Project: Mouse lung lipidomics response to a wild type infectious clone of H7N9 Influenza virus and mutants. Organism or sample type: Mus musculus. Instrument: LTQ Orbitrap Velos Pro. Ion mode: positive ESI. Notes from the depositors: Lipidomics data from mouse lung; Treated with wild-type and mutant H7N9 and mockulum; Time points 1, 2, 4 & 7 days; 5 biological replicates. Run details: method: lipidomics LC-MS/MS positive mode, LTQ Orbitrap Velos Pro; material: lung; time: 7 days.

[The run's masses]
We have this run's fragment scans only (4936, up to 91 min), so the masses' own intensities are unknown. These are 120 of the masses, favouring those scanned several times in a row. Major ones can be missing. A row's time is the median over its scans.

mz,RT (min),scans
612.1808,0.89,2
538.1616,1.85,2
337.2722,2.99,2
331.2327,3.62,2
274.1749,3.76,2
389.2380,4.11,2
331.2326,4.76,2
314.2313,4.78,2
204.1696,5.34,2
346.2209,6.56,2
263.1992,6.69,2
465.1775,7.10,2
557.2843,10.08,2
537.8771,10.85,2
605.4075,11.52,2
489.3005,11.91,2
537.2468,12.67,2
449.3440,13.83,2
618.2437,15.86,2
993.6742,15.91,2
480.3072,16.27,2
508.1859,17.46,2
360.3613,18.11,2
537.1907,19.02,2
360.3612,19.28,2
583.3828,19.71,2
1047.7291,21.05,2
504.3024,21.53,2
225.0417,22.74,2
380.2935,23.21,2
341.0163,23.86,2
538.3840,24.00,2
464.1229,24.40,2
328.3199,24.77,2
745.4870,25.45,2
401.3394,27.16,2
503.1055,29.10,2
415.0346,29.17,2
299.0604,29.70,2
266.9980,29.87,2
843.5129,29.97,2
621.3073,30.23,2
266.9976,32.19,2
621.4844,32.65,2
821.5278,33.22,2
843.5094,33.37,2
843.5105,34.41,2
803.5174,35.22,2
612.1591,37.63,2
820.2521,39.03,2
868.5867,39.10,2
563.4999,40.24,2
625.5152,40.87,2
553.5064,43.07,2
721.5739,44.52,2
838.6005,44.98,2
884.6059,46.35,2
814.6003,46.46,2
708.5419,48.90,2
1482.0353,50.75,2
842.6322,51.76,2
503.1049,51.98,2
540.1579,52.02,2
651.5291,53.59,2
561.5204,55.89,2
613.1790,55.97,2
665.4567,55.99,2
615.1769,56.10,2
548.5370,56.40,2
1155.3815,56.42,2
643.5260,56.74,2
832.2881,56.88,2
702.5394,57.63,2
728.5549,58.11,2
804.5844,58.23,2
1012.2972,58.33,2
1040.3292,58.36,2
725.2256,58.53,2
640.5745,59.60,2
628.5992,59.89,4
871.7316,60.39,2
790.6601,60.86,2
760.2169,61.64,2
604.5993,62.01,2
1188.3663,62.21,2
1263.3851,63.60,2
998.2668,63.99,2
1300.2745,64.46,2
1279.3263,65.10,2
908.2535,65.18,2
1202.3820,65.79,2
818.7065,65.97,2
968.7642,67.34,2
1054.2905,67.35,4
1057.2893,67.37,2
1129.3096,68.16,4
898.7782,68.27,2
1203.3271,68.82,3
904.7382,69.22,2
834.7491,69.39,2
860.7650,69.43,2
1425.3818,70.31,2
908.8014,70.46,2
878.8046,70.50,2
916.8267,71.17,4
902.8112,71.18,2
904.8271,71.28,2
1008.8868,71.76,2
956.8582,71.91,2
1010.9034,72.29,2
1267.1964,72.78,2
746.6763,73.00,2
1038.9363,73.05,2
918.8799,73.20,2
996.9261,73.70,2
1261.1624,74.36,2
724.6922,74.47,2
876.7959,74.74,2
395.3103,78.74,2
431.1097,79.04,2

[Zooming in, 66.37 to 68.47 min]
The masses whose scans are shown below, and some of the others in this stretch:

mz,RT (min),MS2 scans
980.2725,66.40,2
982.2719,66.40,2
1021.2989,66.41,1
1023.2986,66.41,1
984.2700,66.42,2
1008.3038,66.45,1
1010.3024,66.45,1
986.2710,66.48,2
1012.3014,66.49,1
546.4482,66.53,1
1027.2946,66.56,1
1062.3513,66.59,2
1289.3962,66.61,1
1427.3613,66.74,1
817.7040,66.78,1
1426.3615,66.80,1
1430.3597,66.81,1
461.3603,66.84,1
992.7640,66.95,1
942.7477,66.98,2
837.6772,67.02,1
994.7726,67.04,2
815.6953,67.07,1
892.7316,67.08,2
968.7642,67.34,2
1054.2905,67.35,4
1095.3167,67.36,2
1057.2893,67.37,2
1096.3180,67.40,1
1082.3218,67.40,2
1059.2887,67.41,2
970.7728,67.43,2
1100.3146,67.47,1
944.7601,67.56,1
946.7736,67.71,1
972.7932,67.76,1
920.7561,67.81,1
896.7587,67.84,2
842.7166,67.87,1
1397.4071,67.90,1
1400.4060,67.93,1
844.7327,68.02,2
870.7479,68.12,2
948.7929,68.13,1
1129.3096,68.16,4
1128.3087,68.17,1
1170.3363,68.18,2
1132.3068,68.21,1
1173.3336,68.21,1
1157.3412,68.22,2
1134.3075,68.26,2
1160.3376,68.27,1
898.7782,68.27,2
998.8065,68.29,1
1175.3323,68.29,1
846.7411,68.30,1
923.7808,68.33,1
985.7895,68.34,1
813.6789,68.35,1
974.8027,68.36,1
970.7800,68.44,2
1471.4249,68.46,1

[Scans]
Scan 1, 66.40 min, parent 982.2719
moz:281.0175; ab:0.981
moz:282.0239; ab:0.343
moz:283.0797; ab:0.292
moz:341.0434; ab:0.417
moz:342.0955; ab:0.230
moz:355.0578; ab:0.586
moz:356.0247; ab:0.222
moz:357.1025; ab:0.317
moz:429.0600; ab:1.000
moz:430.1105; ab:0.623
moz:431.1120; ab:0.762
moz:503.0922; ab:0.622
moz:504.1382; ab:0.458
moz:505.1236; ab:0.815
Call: Reads as siloxane background ion. This scan alone may not settle the call.

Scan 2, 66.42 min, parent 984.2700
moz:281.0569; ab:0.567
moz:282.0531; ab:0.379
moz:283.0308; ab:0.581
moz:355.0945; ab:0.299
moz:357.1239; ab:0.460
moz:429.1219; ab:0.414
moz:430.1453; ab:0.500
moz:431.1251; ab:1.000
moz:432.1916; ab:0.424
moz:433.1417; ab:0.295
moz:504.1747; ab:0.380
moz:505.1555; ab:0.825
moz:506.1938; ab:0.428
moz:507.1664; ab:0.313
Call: Reads as siloxane background ion. This scan alone may not settle the call.

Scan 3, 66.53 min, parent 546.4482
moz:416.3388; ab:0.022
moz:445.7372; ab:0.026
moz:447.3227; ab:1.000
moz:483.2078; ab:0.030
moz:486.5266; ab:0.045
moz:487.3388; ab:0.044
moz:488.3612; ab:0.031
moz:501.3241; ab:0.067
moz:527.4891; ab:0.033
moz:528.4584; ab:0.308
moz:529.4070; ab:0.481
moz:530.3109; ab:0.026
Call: Best ion formula, uncertain: C34H60NO4+. This scan alone may not settle the call. Much of the strong signal is not assigned to this ion.

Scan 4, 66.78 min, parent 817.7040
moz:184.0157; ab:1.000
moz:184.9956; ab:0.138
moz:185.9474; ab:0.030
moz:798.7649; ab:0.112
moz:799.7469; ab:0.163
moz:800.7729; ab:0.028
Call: Best ion formula, uncertain: C47H96N2O6P+. What was isolated is the M+2 isotope of that ion.

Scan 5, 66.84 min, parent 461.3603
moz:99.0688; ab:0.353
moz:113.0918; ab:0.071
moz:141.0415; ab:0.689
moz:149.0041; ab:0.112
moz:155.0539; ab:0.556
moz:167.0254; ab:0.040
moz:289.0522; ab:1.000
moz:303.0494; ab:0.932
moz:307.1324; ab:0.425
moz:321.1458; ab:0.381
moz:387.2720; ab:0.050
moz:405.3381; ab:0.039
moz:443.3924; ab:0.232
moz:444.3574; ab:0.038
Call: The ion is C29H49O4+. This scan alone may not settle the call. Much of the strong signal is not assigned to this ion.

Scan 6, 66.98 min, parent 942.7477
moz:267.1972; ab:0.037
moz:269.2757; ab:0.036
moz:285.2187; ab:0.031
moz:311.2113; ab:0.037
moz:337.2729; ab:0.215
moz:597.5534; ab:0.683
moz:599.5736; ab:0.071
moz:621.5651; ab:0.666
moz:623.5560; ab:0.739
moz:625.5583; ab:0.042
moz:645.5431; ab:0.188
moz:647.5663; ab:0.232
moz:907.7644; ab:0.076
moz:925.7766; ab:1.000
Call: Best ion formula, uncertain: C61H100NO6+.

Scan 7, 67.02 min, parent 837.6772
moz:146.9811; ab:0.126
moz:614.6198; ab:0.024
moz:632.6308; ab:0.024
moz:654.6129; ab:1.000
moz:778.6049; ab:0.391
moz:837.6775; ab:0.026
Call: Likely the lipid SM 42:1;O2 (C47H95N2O6P, [M+Na]+).
Annotated peaks:
837.6775 C47H95N2NaO6P+ (precursor)
778.6049 C44H86NNaO6P+
146.9811 C2H5NaO4P+

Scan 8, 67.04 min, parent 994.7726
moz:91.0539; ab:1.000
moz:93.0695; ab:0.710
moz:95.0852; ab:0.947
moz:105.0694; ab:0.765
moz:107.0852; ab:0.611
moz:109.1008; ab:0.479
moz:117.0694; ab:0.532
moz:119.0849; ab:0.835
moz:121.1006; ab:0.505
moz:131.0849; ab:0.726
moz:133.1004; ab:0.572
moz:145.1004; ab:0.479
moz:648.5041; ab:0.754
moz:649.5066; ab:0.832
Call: Best ion formula, uncertain: C65H102NO6+. What was isolated is the M+2 isotope of that ion.

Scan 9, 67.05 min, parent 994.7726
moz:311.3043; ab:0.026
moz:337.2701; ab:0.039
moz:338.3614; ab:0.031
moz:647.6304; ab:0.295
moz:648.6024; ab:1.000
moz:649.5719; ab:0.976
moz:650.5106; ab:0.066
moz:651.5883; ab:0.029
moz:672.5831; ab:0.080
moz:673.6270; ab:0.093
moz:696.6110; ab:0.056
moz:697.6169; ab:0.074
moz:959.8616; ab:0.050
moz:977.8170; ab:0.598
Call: Best ion formula, uncertain: C65H102NO6+.

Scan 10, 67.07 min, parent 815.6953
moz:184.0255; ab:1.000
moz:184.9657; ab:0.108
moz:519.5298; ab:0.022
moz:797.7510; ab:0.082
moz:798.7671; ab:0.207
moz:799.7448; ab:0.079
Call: Best ion formula, uncertain: C47H96N2O6P+.

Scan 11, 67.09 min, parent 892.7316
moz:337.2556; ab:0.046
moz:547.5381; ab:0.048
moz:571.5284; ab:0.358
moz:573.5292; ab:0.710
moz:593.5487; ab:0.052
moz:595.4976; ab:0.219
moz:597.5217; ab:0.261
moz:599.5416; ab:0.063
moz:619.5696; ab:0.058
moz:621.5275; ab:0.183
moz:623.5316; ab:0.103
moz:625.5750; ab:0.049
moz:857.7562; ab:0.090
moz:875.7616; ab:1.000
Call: The ion is C57H98NO6+. This scan alone may not settle the call.
Annotated peaks:
625.5750 C39H77O5+
621.5275 C38H71NO5+•
597.5217 C40H69O3+
593.5487 C38H73O4+
571.5284 C35H71O5+
337.2556 C17H37O6+

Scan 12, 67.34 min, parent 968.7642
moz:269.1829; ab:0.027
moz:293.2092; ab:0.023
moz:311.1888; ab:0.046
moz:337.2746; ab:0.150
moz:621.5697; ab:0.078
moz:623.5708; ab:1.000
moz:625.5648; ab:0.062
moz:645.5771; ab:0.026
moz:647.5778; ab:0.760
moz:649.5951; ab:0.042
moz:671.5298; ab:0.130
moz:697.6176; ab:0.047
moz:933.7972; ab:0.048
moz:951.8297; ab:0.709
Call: The ion is C63H102NO6+. This scan alone may not settle the call.

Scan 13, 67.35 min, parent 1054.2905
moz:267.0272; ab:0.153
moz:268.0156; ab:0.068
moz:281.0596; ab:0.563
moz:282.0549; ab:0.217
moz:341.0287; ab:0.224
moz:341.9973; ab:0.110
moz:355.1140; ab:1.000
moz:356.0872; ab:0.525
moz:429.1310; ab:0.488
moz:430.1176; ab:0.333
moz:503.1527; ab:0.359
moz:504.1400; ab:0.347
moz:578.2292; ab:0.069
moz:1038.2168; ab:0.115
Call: Reads as siloxane background ion. This scan alone may not settle the call.

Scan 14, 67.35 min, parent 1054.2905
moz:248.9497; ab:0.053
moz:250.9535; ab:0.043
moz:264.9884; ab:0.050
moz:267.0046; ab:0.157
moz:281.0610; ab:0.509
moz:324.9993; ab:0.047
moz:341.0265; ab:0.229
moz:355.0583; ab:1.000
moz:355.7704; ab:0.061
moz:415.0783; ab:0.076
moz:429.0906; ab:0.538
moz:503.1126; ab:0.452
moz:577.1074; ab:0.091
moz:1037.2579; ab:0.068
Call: Reads as siloxane background ion. This scan alone may not settle the call.

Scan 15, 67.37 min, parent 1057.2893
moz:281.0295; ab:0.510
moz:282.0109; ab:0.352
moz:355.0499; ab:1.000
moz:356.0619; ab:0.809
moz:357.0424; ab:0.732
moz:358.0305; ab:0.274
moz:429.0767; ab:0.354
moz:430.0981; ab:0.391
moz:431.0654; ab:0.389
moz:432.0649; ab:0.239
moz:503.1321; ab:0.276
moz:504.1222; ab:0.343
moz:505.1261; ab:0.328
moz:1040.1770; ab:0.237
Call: Reads as siloxane background ion. This scan alone may not settle the call.

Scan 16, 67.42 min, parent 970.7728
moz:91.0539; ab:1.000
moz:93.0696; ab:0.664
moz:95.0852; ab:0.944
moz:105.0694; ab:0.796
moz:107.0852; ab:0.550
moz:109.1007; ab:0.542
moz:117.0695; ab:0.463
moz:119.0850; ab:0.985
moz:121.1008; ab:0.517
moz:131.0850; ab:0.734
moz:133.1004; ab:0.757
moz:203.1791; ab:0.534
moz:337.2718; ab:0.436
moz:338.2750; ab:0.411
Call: Best ion formula, uncertain: C63H102NO6+.

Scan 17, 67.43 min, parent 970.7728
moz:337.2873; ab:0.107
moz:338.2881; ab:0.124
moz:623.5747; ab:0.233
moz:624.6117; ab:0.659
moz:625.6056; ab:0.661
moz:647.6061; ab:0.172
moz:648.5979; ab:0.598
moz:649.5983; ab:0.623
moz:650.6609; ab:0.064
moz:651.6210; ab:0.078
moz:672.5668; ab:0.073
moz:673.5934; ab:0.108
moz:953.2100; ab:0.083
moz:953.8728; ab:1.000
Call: Best ion formula, uncertain: C63H102NO6+. What was isolated is the M+2 isotope of that ion.

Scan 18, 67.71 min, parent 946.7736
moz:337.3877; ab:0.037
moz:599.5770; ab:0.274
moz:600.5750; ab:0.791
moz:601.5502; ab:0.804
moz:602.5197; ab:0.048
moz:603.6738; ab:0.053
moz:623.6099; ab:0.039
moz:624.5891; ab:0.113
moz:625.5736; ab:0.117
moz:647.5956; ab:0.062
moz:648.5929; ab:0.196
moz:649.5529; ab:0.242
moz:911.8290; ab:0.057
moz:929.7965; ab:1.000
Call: Best ion formula, uncertain: C61H102NO6+. What was isolated is the M+2 isotope of that ion.

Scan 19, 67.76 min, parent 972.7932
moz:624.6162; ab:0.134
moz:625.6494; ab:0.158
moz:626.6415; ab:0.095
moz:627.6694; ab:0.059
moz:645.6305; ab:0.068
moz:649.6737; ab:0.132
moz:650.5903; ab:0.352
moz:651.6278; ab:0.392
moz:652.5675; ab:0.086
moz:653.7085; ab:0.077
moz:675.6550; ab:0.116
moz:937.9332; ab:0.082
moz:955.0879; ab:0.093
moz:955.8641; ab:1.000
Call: Best ion formula, uncertain: C63H106NO6+. This scan alone may not settle the call.

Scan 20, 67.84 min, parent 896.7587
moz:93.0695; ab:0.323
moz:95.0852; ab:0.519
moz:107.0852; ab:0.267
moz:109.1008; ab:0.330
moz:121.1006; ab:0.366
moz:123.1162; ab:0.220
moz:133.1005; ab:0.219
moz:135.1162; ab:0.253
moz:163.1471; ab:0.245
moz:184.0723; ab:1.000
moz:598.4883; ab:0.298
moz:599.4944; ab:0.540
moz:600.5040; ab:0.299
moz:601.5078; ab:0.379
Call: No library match. No confident formula. By mass alone: 163.1471 C12H19+, 135.1162 C10H15+, 133.1005 C10H13+, 123.1162 C9H15+, 121.1006 C9H13+, 109.1008 C8H13+, 107.0852 C8H11+, 95.0852 C7H11+, 93.0695 C7H9+.

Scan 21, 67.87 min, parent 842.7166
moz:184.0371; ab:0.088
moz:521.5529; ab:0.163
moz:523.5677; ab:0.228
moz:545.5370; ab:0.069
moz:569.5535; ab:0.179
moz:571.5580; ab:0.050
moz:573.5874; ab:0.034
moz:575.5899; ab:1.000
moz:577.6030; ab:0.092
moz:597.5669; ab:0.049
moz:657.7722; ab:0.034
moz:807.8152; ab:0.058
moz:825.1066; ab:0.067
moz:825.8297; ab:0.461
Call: Best ion formula, uncertain: C51H97NNaO6+. Another ion of the same compound would help confirm this.

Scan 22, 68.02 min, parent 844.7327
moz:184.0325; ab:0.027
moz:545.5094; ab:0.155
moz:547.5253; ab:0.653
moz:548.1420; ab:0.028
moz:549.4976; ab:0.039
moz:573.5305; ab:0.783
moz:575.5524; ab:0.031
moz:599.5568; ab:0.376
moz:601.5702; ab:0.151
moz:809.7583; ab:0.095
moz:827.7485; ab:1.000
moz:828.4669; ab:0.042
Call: The ion is C53H98NO6+. This scan alone may not settle the call.

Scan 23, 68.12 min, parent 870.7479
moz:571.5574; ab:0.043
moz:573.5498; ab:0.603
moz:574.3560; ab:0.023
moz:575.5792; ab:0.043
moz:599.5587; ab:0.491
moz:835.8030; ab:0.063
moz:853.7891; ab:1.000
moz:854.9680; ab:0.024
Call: The ion is C53H101NNaO6+. Another ion of the same compound would help confirm this.

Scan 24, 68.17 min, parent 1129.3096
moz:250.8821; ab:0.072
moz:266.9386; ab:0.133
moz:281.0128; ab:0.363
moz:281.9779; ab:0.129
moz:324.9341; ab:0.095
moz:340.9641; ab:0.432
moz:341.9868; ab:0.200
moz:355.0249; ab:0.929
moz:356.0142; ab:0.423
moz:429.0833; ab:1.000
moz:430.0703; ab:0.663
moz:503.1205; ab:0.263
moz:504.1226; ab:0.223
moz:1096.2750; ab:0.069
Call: Reads as siloxane background ion. This scan alone may not settle the call.

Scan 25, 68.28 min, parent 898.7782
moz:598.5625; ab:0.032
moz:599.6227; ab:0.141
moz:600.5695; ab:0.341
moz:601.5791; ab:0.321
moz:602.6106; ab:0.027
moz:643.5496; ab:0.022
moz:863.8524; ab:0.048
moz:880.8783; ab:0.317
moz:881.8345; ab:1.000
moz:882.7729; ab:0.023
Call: The ion is C57H104NO6+. This scan alone may not settle the call. Much of the strong signal is not assigned to this ion.

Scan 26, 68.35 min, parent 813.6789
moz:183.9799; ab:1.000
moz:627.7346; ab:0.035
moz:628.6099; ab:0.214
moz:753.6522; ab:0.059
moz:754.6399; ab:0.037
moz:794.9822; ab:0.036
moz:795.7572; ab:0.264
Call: Best ion formula, uncertain: C47H94N2O6P+. This scan alone may not settle the call.

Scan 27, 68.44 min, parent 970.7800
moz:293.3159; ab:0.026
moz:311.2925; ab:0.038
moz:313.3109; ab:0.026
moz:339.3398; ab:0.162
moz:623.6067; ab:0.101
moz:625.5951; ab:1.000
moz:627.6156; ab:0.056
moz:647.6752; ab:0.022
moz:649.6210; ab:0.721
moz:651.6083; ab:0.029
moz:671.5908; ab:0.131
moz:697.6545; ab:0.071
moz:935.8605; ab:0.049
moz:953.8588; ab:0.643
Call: Best ion formula, uncertain: C63H104NO6+.

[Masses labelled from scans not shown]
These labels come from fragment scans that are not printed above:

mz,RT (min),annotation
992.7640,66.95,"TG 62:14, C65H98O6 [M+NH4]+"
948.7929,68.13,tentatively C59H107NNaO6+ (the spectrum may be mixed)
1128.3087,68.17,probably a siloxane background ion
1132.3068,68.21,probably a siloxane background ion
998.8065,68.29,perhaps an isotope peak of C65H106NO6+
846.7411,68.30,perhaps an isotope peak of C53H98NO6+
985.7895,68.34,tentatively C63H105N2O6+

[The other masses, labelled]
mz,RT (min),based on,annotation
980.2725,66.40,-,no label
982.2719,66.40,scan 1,probably a siloxane background ion
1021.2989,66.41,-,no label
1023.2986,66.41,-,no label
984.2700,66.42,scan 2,probably a siloxane background ion
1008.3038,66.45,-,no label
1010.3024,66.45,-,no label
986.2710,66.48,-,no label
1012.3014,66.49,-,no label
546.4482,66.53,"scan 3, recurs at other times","tentatively C34H60NO4+ (the spectrum may be mixed) (perhaps background, or a peak's tail)"
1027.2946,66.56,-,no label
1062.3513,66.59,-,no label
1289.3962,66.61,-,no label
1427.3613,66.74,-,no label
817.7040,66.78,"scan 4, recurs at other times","perhaps an isotope peak of C47H96N2O6P+ (perhaps background, or a peak's tail)"
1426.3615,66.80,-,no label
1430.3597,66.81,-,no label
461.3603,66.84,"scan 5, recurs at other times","probably C29H49O4+ (the spectrum may be mixed) (perhaps background, or a peak's tail)"
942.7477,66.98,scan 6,tentatively C61H100NO6+
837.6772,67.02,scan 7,"likely SM 42:1;O2, C47H95N2O6P [M+Na]+"
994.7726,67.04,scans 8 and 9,perhaps an isotope peak of C65H102NO6+
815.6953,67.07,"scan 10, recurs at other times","tentatively C47H96N2O6P+ (perhaps background, or a peak's tail)"
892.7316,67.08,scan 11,probably C57H98NO6+
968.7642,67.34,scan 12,probably C63H102NO6+
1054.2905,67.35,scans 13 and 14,probably a siloxane background ion
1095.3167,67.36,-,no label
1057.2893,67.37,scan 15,probably a siloxane background ion
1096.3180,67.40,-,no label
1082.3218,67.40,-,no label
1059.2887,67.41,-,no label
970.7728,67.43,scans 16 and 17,perhaps an isotope peak of C63H102NO6+
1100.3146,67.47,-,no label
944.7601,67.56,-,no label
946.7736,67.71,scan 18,perhaps an isotope peak of C61H102NO6+
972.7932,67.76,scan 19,tentatively C63H106NO6+
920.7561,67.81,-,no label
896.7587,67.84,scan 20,no label
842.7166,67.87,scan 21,tentatively C51H97NNaO6+
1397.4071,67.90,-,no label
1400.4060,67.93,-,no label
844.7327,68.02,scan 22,probably C53H98NO6+
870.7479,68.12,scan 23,probably C53H101NNaO6+
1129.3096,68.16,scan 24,probably a siloxane background ion
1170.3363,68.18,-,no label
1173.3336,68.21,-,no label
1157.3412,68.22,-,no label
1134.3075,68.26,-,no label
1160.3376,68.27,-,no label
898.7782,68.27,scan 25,probably C57H104NO6+ (the spectrum may be mixed)
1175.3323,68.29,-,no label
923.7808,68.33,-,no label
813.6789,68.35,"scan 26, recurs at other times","tentatively C47H94N2O6P+ (perhaps background, or a peak's tail)"
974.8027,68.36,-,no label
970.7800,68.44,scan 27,tentatively C63H104NO6+
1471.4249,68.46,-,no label